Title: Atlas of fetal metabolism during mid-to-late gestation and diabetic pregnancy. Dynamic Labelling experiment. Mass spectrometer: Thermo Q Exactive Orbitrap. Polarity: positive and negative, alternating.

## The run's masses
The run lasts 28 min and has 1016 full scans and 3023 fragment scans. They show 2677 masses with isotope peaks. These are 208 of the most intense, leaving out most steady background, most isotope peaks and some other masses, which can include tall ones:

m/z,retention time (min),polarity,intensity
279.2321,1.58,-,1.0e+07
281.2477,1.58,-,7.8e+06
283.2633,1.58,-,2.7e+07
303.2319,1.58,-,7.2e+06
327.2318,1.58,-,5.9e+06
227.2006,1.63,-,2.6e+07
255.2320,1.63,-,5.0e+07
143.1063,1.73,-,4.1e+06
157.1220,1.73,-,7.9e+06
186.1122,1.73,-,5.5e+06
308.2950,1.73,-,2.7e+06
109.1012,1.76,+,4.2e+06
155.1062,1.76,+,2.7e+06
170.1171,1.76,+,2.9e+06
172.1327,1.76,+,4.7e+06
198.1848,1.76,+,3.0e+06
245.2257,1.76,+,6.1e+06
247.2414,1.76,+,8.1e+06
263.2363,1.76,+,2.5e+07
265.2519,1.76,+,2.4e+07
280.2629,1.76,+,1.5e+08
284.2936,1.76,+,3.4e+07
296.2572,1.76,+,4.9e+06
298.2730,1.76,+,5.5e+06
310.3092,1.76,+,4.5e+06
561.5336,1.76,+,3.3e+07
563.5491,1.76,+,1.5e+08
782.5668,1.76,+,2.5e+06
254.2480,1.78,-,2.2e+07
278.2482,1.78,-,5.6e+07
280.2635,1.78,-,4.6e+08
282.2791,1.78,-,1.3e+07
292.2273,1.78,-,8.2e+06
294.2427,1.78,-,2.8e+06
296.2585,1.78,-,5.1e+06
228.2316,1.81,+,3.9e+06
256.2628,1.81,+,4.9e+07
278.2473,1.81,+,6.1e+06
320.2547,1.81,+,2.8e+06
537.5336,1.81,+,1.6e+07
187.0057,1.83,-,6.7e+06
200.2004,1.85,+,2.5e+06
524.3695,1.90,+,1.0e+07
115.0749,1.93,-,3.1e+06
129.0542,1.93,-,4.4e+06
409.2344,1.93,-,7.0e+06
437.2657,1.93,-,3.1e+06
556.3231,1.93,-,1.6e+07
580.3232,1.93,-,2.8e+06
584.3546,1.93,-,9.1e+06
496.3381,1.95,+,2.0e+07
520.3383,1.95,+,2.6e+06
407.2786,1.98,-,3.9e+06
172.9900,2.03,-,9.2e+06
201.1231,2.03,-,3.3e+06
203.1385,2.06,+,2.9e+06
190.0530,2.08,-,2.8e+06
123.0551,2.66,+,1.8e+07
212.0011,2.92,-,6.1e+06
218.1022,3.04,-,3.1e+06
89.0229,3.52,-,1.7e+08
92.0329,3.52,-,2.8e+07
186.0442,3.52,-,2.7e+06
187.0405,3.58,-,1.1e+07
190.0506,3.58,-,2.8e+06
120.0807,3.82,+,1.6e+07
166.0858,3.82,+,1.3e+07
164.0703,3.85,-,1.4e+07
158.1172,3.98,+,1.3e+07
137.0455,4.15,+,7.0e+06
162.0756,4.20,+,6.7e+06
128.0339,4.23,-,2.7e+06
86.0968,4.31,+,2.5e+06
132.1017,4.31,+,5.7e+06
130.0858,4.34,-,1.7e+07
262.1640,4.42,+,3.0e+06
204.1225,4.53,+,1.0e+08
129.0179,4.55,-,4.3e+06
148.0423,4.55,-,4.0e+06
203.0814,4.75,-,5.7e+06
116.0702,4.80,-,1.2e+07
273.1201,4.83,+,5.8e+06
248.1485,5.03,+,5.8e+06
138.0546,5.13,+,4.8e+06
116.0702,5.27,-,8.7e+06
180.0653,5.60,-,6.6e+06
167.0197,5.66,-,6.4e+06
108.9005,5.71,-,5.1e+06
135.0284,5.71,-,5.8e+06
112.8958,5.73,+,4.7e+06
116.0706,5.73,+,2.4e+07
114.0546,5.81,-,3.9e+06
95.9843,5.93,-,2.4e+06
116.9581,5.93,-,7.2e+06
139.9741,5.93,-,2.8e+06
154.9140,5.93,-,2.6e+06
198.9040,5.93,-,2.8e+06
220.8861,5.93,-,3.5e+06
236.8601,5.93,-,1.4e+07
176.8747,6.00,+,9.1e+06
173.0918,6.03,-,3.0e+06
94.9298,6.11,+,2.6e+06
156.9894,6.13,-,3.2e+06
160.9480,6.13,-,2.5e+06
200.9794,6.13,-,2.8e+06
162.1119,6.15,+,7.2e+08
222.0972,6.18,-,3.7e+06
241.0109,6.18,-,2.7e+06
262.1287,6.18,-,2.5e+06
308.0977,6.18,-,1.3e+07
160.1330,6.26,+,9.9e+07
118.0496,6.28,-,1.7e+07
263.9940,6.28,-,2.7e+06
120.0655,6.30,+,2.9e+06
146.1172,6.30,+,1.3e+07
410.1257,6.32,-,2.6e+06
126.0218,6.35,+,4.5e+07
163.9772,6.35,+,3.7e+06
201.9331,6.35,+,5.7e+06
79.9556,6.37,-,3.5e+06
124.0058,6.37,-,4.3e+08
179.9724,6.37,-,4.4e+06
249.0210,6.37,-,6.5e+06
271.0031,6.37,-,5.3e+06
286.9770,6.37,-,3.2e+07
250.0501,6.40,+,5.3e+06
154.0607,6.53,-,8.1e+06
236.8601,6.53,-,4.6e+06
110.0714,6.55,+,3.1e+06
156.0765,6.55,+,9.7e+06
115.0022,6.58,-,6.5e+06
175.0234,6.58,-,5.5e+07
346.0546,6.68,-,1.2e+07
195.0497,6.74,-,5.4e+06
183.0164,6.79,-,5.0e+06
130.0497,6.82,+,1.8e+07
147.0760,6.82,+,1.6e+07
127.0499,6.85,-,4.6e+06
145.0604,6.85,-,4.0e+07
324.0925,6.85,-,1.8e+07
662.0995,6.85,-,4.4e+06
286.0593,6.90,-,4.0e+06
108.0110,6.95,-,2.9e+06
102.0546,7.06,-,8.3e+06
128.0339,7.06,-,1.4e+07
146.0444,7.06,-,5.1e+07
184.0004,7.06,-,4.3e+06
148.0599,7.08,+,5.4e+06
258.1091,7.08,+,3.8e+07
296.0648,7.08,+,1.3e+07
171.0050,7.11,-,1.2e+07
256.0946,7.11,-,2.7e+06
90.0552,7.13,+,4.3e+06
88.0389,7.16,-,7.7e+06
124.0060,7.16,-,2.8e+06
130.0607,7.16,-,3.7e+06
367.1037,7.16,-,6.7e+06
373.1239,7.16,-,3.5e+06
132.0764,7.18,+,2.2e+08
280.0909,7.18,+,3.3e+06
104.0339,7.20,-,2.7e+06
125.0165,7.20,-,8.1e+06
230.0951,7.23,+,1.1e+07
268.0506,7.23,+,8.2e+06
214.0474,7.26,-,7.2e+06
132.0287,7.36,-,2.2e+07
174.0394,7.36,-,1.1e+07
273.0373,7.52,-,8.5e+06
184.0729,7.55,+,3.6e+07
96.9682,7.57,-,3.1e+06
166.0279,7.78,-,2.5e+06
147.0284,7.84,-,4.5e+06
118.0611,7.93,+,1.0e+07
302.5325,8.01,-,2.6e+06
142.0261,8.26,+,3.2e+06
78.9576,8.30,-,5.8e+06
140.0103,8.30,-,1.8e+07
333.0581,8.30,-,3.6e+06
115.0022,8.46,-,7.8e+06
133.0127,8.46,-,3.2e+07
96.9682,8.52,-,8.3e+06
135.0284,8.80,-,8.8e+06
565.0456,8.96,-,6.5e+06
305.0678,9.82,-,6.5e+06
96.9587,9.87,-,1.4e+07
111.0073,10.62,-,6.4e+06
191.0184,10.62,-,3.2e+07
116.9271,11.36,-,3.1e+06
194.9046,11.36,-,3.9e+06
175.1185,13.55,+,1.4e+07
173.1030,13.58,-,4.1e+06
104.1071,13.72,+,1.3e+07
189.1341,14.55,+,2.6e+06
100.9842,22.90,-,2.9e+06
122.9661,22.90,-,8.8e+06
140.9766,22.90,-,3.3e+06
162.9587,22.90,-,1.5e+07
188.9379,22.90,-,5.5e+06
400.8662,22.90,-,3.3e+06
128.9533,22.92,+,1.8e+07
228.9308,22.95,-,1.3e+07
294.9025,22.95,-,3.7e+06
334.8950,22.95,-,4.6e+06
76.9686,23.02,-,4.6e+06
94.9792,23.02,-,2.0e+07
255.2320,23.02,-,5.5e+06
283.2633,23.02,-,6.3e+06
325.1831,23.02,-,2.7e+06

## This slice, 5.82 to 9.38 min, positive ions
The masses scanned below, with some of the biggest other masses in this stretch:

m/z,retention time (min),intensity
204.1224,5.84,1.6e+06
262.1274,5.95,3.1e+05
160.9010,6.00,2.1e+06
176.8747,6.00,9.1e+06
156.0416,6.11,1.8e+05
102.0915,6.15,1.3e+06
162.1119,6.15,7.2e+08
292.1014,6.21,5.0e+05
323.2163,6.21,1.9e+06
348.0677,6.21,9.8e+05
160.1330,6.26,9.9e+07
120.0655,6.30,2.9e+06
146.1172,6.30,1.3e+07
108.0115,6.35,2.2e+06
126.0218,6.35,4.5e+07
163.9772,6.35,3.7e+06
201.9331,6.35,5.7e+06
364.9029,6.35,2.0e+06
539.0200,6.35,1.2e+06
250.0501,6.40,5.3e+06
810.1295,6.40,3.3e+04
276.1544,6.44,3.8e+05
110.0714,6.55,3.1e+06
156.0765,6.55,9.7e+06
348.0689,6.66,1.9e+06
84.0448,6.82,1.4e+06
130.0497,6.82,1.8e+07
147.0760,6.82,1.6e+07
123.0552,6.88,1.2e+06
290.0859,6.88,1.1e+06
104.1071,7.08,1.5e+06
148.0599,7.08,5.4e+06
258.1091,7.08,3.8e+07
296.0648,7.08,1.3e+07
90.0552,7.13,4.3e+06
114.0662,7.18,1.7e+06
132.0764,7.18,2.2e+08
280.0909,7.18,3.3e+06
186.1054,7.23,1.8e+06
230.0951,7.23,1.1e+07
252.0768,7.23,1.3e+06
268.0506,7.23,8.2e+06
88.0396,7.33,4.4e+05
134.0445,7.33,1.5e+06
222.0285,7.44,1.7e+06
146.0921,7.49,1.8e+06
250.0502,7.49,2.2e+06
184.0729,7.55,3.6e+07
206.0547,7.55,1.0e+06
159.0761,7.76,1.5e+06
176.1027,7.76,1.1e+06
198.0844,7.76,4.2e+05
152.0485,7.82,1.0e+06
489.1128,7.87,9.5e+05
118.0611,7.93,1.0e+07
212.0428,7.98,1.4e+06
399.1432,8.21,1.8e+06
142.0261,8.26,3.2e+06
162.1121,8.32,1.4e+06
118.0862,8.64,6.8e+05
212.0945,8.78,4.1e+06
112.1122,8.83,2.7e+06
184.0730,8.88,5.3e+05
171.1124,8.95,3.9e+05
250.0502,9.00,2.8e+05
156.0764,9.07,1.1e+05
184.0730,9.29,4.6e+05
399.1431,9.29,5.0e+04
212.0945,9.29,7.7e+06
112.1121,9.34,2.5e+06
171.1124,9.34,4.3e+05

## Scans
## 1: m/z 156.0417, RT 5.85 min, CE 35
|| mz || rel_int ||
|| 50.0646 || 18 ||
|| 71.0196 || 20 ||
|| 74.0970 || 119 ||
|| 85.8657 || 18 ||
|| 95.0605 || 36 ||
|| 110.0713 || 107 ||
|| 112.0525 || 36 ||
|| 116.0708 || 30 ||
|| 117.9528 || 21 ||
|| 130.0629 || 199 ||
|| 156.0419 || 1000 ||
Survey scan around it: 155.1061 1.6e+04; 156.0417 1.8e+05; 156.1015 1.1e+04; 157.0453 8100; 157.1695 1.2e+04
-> Tentative composition C5H11KNO2+. Another ion of the same compound would help confirm this.

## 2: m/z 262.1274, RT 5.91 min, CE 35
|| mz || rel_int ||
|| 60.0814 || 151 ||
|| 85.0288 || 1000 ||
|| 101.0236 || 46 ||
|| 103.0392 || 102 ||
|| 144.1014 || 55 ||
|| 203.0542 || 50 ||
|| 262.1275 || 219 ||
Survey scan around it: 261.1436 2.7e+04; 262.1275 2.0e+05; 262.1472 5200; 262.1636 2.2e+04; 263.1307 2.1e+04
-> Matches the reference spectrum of CAR 4:1;O2: C11H19NO6, ion [M+H]+.
Peak assignments: 60.0814 C3H10N+ | 85.0288 C4H5O2+ | 101.0236 C4H5O3+ | 103.0392 C4H7O3+ | 144.1014 C7H14NO2+ | 203.0542 C8H11O6+ (C3H9N lost) | 262.1275 C11H20NO6+ (precursor)

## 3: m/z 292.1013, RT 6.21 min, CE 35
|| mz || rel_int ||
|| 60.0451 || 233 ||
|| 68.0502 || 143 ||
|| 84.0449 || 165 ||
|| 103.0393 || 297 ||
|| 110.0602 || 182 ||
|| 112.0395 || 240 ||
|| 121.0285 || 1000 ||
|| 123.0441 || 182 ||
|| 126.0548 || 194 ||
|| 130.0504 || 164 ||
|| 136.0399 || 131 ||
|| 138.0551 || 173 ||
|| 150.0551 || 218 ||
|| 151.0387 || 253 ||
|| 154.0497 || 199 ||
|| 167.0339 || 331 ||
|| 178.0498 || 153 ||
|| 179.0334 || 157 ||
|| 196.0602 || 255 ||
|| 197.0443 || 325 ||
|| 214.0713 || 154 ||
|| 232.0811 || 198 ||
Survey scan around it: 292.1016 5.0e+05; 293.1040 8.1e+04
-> The ion is C11H18NO8+. Likely class: Organooxygen compounds.
Peak assignments: 60.0451 C2H6NO+ | 68.0502 C4H6N+ | 84.0449 C4H6NO+ | 103.0393 C4H7O3+ | 110.0602 C6H8NO+ | 112.0395 C5H6NO2+ | 121.0285 C7H5O2+ | 123.0441 C7H7O2+ | 126.0548 C6H8NO2+ | 130.0504 C5H8NO3+ | 136.0399 C7H6NO2+ | 138.0551 C7H8NO2+ | 150.0551 C8H8NO2+ | 151.0387 C8H7O3+ | 154.0497 C7H8NO3+ | 167.0339 C8H7O4+ | 178.0498 C9H8NO3+ | 179.0334 C9H7O4+ | 196.0602 C9H10NO4+ | 197.0443 C9H9O5+ | 214.0713 C9H12NO5+ (C2H6O3 lost) | 232.0811 C9H14NO6+ (C2H4O2 lost)

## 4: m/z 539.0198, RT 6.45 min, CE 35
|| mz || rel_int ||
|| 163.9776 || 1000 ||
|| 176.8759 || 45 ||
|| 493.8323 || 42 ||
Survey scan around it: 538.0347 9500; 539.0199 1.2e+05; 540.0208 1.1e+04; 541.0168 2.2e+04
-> Reads as inorganic or metal-containing ion.

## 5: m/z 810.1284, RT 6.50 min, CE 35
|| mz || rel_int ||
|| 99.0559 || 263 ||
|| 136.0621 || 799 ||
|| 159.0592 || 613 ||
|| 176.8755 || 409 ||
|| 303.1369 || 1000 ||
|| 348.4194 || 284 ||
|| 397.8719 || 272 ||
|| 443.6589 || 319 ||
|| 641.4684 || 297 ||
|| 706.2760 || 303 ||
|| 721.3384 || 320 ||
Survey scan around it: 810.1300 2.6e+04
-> Acetyl-CoA, CC(=O)SCCNC(=O)CCNC(=O)C(O)C(C)(C)COP(=O)(O)OP(=O)(O)OCC1OC(n2cnc3c(N)ncnc32)C(O)C1OP(=O)(O)O or a close isomer (C23H38N7O17P3S, [M+H]+).
Ranked candidates for C23H38N7O17P3S [M+H]+: 0.30 Acetyl-CoA, CC(=O)SCCNC(=O)CCNC(=O)C(O)C(C)(C)COP(=O)(O)OP(=O)(O)OCC1OC(n2cnc3c(N)ncnc32)C(O)C1OP(=O)(O)O | 0.08 CC(C)(COP(=O)(O)OP(=O)(O)OCC1OC(n2cnc3c(N)ncnc32)C(O)C1OP(=O)(O)O)C(O)C(=O)NCCC(=O)NCCSCC=O | 0.03 CC(C)(COP(=O)(O)OP(=O)(O)OCC1OC(n2cnc3c(N)ncnc32)C(O)C1OP(=O)(O)O)CC(=O)NCCC(=O)NCCSCC(=O)O (in silico) | 0.59 something else
Peak assignments: 99.0559 C4H7N2O+ | 136.0621 C5H6N5+ | 159.0592 C6H11N2OS+

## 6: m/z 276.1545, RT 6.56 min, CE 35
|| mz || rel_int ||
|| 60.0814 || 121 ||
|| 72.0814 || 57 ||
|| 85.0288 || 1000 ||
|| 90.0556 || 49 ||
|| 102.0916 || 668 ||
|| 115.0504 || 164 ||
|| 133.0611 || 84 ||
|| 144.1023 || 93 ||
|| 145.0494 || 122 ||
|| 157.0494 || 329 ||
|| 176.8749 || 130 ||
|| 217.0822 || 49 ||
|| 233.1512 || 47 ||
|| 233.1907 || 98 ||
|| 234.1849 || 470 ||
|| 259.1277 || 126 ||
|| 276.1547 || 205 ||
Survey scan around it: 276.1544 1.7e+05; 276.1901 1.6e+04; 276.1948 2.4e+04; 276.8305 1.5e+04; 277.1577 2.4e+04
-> The ion is C11H22N3O5+.
Peak assignments: 60.0814 C3H10N+ | 72.0814 C4H10N+ | 85.0288 C4H5O2+ | 90.0556 C3H8NO2+ | 102.0916 C5H12NO+ | 115.0504 C4H7N2O2+ | 133.0611 C4H9N2O3+ | 144.1023 C7H14NO2+ | 145.0494 C6H9O4+ | 157.0494 C7H9O4+ | 217.0822 C8H13N2O5+ (C3H9N lost) | 259.1277 C11H19N2O5+ (NH3 lost) | 276.1547 C11H22N3O5+ (precursor)

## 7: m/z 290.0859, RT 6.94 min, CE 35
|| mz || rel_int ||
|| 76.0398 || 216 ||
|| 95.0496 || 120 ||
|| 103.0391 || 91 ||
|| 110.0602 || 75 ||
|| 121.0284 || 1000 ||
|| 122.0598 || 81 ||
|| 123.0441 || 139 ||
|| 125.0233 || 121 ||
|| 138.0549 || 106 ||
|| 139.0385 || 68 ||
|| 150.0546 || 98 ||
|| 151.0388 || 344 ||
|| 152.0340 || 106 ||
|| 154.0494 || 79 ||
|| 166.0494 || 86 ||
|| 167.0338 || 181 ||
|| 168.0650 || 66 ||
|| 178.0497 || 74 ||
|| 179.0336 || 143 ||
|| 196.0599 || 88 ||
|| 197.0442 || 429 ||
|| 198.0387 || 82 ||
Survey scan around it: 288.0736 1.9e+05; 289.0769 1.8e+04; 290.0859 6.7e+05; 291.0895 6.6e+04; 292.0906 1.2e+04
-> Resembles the [M+H-2H2O]+ spectrum of N-acetylneuraminate (CC(=O)NC1C(O)CC(O)(C(=O)O)OC1C(O)C(O)CO, m/z 274.0921); the precursor differs by +O. That gives C11H16NO8+. Suggests an extra oxygen (hydroxylated or oxidized form). The formula is firmer than the structure.
Peak assignments: 76.0398 C2H6NO2+ | 95.0496 C6H7O+ | 103.0391 C4H7O3+ | 110.0602 C6H8NO+ | 121.0284 C7H5O2+ | 122.0598 C7H8NO+ | 123.0441 C7H7O2+ | 125.0233 C6H5O3+ | 138.0549 C7H8NO2+ | 139.0385 C7H7O3+ | 150.0546 C8H8NO2+ | 151.0388 C8H7O3+ | 152.0340 C7H6NO3+ | 154.0494 C7H8NO3+ | 166.0494 C8H8NO3+ | 167.0338 C8H7O4+ | 168.0650 C8H10NO3+ | 178.0497 C9H8NO3+ | 179.0336 C9H7O4+ | 196.0599 C9H10NO4+ (C2H6O4 lost) | 197.0442 C9H9O5+ (C2H7NO3 lost) | 198.0387 C8H8NO5+ (C3H8O3 lost)

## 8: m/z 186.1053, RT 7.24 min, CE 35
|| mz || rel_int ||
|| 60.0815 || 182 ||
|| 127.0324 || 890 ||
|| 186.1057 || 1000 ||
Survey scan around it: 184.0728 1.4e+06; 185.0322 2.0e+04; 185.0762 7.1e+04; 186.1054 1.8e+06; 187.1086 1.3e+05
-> The ion is C8H16N3S+.
Ranked candidates for C8H16N3S [M]+: 0.26 C[N+](C)(C)CCc1c[nH]c(=S)[nH]1 | 0.74 something else
Peak assignments: 60.0815 C3H10N+ | 127.0324 C5H7N2S+ (C3H9N lost) | 186.1057 C8H16N3S+ (precursor)

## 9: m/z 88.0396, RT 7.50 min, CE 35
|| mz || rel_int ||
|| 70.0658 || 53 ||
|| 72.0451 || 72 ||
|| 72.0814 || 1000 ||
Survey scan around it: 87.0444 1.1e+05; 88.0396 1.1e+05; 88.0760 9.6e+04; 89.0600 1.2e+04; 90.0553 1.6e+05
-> Small ions: 72.0451 C3H6NO+.

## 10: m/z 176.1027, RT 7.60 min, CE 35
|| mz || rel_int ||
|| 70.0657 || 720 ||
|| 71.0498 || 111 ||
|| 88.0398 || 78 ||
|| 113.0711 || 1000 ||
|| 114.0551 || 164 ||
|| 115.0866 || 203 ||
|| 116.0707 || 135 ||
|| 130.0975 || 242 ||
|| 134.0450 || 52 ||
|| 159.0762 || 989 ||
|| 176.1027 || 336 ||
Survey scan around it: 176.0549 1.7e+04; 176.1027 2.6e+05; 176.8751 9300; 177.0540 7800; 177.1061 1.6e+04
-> [M+H]+ of Citrulline (C6H13N3O3); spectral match. NC(=O)NCCCC(N)C(=O)O. (Organic acids and derivatives / Carboxylic acids and derivatives).
Peak assignments: 70.0657 C4H8N+ | 113.0711 C5H9N2O+ (CH5NO2 lost) | 114.0551 C5H8NO2+ (CH6N2O lost) | 115.0866 C5H11N2O+ (CH3NO2 lost) | 116.0707 C5H10NO2+ (CH4N2O lost) | 159.0762 C6H11N2O3+ (NH3 lost) | 176.1027 C6H14N3O3+ (precursor)

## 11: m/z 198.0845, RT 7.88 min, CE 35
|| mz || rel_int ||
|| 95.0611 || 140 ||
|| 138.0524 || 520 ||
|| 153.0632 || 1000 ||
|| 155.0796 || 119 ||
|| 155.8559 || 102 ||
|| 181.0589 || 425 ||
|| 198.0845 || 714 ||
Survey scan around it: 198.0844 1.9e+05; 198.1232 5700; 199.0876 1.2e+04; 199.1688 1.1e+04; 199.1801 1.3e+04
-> This mass peaks at the same time as that of scan 10, and together they fit one molecule, C6H13N3O3, as [M+H]+ there and [M+Na]+ here. Likely Citrulline, NC(=O)NCCCC(N)C(=O)O (C6H13N3O3, [M+Na]+). Likely class: Carboxylic acids and derivatives.
Ranked candidates for C6H13N3O3 [M+Na]+: 0.87 Citrulline, NC(=O)NCCCC(N)C(=O)O | 0.13 something else
Peak assignments: 95.0611 C5H7N2+ | 138.0524 C5H9NNaO2+ (CH4N2O lost) | 153.0632 C5H10N2NaO2+ (CH3NO lost) | 155.0796 C5H12N2NaO2+ (HNCO lost) | 181.0589 C6H10N2NaO3+ (NH3 lost) | 198.0845 C6H13N3NaO3+ (precursor)

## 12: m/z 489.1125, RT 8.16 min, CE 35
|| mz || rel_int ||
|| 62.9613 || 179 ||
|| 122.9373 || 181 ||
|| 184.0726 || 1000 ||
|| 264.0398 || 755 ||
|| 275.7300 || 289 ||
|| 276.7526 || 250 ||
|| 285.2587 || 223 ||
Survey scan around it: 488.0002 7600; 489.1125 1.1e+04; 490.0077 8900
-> The ion is C14H27N4O11P2+. Likely class: Pyrimidine nucleotides.

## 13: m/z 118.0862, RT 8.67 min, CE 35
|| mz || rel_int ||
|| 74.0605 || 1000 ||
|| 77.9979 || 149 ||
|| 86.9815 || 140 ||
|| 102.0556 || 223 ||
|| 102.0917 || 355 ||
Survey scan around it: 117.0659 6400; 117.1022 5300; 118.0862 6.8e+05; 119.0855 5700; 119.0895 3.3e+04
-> The ion is C5H12NO2+.
Peak assignments: 74.0605 C3H8NO+ (C2H4O lost) | 102.0556 C4H8NO2+ (CH4 lost)

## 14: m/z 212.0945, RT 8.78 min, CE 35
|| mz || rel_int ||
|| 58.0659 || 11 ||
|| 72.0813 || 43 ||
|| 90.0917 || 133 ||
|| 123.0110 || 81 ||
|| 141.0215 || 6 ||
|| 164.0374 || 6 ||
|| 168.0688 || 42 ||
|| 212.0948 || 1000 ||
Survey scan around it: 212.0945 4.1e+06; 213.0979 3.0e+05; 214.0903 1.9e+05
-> The ion is C7H18NO4S+. Likely class: Organic sulfonic acids and derivatives.
Peak assignments: 58.0659 C3H8N+ | 72.0813 C4H10N+ | 90.0917 C4H12NO+ | 123.0110 C3H7O3S+ (C4H11NO lost) | 141.0215 C3H9O4S+ (C4H9N lost) | 164.0374 C5H10NO3S+ | 168.0688 C5H14NO3S+ (C2H4O lost) | 212.0948 C7H18NO4S+ (precursor)

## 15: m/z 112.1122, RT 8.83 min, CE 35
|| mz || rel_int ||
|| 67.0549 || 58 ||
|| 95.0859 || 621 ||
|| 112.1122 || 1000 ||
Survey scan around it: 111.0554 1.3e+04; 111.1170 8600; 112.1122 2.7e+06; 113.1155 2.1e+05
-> The ion is C7H14N+.
Peak assignments: 67.0549 C5H7+ (C2H7N lost) | 95.0859 C7H11+ (NH3 lost) | 112.1122 C7H14N+ (precursor)

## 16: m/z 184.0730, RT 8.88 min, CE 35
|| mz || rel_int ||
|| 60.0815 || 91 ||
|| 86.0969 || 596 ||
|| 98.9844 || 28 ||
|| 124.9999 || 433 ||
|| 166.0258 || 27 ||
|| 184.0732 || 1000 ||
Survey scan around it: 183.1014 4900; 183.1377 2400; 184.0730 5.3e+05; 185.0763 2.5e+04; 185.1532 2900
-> The ion is C5H15NO4P+.
Peak assignments: 60.0815 C3H10N+ | 86.0969 C5H12N+ (H3PO4 lost) | 98.9844 H4O4P+ (C5H11N lost) | 124.9999 C2H6O4P+ (C3H9N lost) | 184.0732 C5H15NO4P+ (precursor)

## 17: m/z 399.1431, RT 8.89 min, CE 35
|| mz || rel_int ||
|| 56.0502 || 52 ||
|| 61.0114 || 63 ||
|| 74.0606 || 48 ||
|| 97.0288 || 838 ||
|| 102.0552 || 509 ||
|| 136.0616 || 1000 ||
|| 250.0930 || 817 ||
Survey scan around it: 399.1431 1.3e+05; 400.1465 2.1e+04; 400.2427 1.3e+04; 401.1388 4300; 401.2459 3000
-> Level 2: S-adenosyl-L-methionine | C15H22N6O5S | [M+H]+ | C[S+](CCC(N)C(=O)[O-])CC1OC(n2cnc3c(N)ncnc32)C(O)C1O.
Peak assignments: 56.0502 C3H6N+ | 61.0114 C2H5S+ | 74.0606 C3H8NO+ | 97.0288 C5H5O2+ | 102.0552 C4H8NO2+ | 136.0616 C5H6N5+ protonated adenine | 250.0930 C10H12N5O3+

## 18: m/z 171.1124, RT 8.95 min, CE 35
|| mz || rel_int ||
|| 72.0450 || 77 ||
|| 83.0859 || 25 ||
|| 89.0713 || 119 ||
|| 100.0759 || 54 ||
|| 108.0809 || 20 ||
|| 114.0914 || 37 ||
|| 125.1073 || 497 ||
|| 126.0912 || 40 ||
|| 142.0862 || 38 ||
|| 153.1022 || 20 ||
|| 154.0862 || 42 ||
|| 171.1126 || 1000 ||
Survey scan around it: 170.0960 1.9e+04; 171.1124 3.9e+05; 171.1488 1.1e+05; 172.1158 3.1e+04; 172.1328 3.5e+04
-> The ion is C8H15N2O2+.
Peak assignments: 72.0450 C3H6NO+ (C5H9NO lost) | 83.0859 C6H11+ (C2H4N2O2 lost) | 89.0713 C3H9N2O+ (C5H6O lost) | 100.0759 C5H10NO+ (C3H5NO lost) | 108.0809 C7H10N+ (CH5NO2 lost) | 114.0914 C6H12NO+ (C2H3NO lost) | 125.1073 C7H13N2+ (CH2O2 lost) | 126.0912 C7H12NO+ (CH3NO lost) | 142.0862 C7H12NO2+ (CH3N lost) | 153.1022 C8H13N2O+ (H2O lost) | 154.0862 C8H12NO2+ (NH3 lost) | 171.1126 C8H15N2O2+ (precursor)

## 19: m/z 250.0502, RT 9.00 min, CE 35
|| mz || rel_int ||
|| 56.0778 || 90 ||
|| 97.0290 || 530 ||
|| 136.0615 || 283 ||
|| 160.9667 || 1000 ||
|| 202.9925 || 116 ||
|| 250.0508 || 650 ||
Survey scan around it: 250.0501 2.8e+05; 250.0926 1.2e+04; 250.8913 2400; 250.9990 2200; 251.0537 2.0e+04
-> The ion is C7H17KNO4S+. Another ion of the same compound would help confirm this.
Peak assignments: 97.0290 C5H5O2+ | 160.9667 C3H6KO3S+ (C4H11NO lost) | 250.0508 C7H17KNO4S+ (precursor)

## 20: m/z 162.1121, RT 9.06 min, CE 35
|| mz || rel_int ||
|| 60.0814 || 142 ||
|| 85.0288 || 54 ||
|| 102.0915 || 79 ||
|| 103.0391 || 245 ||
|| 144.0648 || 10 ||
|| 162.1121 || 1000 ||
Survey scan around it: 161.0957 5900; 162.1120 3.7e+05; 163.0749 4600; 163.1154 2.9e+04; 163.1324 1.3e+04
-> The ion is C7H16NO3+.
Peak assignments: 60.0814 C3H10N+ | 85.0288 C4H5O2+ | 102.0915 C5H12NO+ (C2H4O2 lost) | 103.0391 C4H7O3+ (C3H9N lost) | 162.1121 C7H16NO3+ (precursor)

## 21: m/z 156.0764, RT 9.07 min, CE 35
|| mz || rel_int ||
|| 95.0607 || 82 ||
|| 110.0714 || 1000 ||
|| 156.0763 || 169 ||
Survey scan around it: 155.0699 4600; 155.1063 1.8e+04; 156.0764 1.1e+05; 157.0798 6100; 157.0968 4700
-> [M+H]+ of C6H9N3O2: histidine, NC(Cc1c[nH]cn1)C(=O)O. Likely class: Carboxylic acids and derivatives.
Ranked candidates for C6H9N3O2 [M+H]+: 0.91 histidine, NC(Cc1c[nH]cn1)C(=O)O | 0.09 something else
Peak assignments: 95.0607 C5H7N2+ (CH3NO2 lost) | 110.0714 C5H8N3+ histidine immonium | 156.0763 C6H10N3O2+ (precursor)

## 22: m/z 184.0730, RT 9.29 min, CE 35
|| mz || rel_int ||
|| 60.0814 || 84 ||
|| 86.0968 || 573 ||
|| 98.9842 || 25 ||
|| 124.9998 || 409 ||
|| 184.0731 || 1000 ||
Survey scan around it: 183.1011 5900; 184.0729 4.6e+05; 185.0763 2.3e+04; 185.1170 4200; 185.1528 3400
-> The ion is C5H15NO4P+.
Peak assignments: 60.0814 C3H10N+ | 86.0968 C5H12N+ (H3PO4 lost) | 98.9842 H4O4P+ (C5H11N lost) | 124.9998 C2H6O4P+ (C3H9N lost) | 184.0731 C5H15NO4P+ (precursor)

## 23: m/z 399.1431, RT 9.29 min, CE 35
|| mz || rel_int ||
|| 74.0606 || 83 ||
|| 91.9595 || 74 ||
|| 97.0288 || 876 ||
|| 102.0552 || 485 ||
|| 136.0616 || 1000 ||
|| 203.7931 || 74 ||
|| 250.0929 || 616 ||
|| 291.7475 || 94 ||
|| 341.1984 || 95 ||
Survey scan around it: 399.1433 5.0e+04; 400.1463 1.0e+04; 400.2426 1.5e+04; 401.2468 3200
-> Neutral formula C15H22N6O5S ([M+H]+); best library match S-adenosyl-L-methionine, SMILES C[S+](CCC(N)C(=O)[O-])CC1OC(n2cnc3c(N)ncnc32)C(O)C1O. Class: Nucleosides, nucleotides, and analogues > 5-deoxyribonucleosides.
Peak assignments: 74.0606 C3H8NO+ | 97.0288 C5H5O2+ | 102.0552 C4H8NO2+ | 136.0616 C5H6N5+ protonated adenine | 250.0929 C10H12N5O3+

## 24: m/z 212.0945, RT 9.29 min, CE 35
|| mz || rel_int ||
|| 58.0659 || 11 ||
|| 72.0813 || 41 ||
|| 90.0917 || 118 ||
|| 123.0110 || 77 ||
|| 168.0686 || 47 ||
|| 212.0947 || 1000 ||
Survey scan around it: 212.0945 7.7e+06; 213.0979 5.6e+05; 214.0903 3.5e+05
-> The ion is C7H18NO4S+. Likely class: Organic sulfonic acids and derivatives.
Peak assignments: 58.0659 C3H8N+ | 72.0813 C4H10N+ | 90.0917 C4H12NO+ | 123.0110 C3H7O3S+ (C4H11NO lost) | 168.0686 C5H14NO3S+ (C2H4O lost) | 212.0947 C7H18NO4S+ (precursor)

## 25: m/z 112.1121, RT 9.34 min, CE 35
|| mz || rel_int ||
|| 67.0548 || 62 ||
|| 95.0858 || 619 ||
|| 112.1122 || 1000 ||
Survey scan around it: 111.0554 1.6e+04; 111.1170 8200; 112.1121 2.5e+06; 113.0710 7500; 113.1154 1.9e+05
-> The ion is C7H14N+.
Peak assignments: 67.0548 C5H7+ (C2H7N lost) | 95.0858 C7H11+ (NH3 lost) | 112.1122 C7H14N+ (precursor)

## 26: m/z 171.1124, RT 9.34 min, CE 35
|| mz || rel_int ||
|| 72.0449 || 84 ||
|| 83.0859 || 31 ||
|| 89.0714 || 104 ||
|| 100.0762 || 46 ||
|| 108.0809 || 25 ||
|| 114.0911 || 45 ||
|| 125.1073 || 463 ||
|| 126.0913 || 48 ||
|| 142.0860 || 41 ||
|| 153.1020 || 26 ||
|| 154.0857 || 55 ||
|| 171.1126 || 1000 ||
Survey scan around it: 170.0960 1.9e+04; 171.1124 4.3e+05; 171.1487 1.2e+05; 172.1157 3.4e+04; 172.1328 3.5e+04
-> The ion is C8H15N2O2+.
Peak assignments: 72.0449 C3H6NO+ (C5H9NO lost) | 83.0859 C6H11+ (C2H4N2O2 lost) | 89.0714 C3H9N2O+ (C5H6O lost) | 100.0762 C5H10NO+ (C3H5NO lost) | 108.0809 C7H10N+ (CH5NO2 lost) | 114.0911 C6H12NO+ (C2H3NO lost) | 125.1073 C7H13N2+ (CH2O2 lost) | 126.0913 C7H12NO+ (CH3NO lost) | 142.0860 C7H12NO2+ (CH3N lost) | 153.1020 C8H13N2O+ (H2O lost) | 154.0857 C8H12NO2+ (NH3 lost) | 171.1126 C8H15N2O2+ (precursor)

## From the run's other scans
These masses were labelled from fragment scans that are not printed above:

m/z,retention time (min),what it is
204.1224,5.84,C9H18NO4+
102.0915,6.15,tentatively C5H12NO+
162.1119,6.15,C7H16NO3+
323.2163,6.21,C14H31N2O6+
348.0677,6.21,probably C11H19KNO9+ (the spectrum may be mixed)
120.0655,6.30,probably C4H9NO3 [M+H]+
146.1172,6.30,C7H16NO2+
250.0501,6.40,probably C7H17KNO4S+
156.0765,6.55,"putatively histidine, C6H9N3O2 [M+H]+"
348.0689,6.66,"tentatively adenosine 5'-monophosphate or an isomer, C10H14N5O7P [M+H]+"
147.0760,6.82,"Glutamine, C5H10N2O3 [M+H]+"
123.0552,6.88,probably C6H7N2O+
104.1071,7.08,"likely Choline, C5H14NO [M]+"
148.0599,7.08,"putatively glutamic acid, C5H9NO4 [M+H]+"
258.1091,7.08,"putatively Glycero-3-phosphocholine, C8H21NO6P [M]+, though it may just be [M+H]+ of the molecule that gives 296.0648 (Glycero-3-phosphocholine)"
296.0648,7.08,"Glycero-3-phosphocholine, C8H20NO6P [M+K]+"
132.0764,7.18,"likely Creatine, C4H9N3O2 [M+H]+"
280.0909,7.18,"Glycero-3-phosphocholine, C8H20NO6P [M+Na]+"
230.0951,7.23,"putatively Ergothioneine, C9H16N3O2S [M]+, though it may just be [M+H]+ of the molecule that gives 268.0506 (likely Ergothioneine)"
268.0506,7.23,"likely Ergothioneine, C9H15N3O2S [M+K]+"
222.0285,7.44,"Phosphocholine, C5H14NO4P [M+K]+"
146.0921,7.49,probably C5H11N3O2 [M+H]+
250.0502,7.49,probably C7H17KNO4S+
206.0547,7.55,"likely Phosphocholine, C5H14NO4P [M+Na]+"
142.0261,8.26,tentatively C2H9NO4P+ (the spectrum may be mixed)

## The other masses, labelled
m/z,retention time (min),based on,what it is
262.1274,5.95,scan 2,"putatively CAR 4:1;O2, C11H19NO6 [M+H]+"
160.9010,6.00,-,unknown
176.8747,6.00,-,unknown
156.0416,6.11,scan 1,tentatively C5H11KNO2+
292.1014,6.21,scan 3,C11H18NO8+
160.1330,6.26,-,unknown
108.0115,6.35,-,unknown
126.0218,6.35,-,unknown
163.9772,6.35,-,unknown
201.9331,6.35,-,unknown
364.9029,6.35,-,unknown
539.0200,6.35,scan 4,probably an inorganic or metal-containing ion
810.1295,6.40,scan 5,"Acetyl-CoA or an isomer, C23H38N7O17P3S [M+H]+"
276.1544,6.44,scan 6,C11H22N3O5+
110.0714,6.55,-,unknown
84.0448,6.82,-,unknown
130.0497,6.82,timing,probably [M+H-NH3]+ of the molecule that gives 147.0760 (Glutamine)
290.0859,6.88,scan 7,C11H16NO8+
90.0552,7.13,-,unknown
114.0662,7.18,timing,probably [M+H-H2O]+ of the molecule that gives 132.0764 (likely Creatine)
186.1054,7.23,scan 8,C8H16N3S+
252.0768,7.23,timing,probably [M+Na]+ of the molecule that gives 268.0506 (likely Ergothioneine)
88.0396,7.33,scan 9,unknown
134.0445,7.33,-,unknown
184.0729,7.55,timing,probably [M+H]+ of the molecule that gives 206.0547 (likely Phosphocholine)
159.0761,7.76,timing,probably [M+H-NH3]+ of the molecule that gives 176.1027 (putatively Citrulline)
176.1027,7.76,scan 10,"putatively Citrulline, C6H13N3O3 [M+H]+"
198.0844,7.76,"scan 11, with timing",probably [M+Na]+ of the molecule that gives 176.1027 (putatively Citrulline)
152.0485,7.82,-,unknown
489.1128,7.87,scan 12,C14H27N4O11P2+
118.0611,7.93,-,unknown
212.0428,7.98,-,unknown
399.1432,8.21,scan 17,"putatively S-adenosyl-L-methionine, C15H22N6O5S [M+H]+"
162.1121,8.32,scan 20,C7H16NO3+
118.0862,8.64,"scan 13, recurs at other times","C5H12NO2+ (perhaps background, or a peak's tail)"
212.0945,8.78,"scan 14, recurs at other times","C7H18NO4S+ (perhaps background, or a peak's tail)"
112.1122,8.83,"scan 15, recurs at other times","C7H14N+ (perhaps background, or a peak's tail)"
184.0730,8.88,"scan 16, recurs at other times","C5H15NO4P+ (perhaps background, or a peak's tail)"
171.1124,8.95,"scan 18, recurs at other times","C8H15N2O2+ (perhaps background, or a peak's tail)"
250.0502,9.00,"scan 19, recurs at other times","probably C7H17KNO4S+ (perhaps background, or a peak's tail)"
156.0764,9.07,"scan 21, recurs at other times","histidine, C6H9N3O2 [M+H]+ (perhaps background, or a peak's tail)"
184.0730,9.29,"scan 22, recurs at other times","C5H15NO4P+ (perhaps background, or a peak's tail)"
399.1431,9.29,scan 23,"putatively S-adenosyl-L-methionine, C15H22N6O5S [M+H]+"
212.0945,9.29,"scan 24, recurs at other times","C7H18NO4S+ (perhaps background, or a peak's tail)"
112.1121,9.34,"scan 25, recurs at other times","C7H14N+ (perhaps background, or a peak's tail)"
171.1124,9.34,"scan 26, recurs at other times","C8H15N2O2+ (perhaps background, or a peak's tail)"

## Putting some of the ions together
- At 6.82 min, 2 masses probably come from one molecule, Glutamine (C5H10N2O3): 147.0760 [M+H]+ and 130.0497 [M+H-NH3]+.
- At 7.18 min, 2 masses probably come from one molecule, likely Creatine (C4H9N3O2): 132.0764 [M+H]+ and 114.0662 [M+H-H2O]+.
- At 7.23 min, 2 masses probably come from one molecule, likely Ergothioneine (C9H15N3O2S): 268.0506 [M+K]+ and 252.0768 [M+Na]+.
- At 7.55 min, 2 masses probably come from one molecule, likely Phosphocholine (C5H14NO4P): 206.0547 [M+Na]+ and 184.0729 [M+H]+.
- At 7.76 min, 3 masses probably come from one molecule, putatively Citrulline (C6H13N3O3): 176.1027 [M+H]+, 198.0844 [M+Na]+ and 159.0761 [M+H-NH3]+.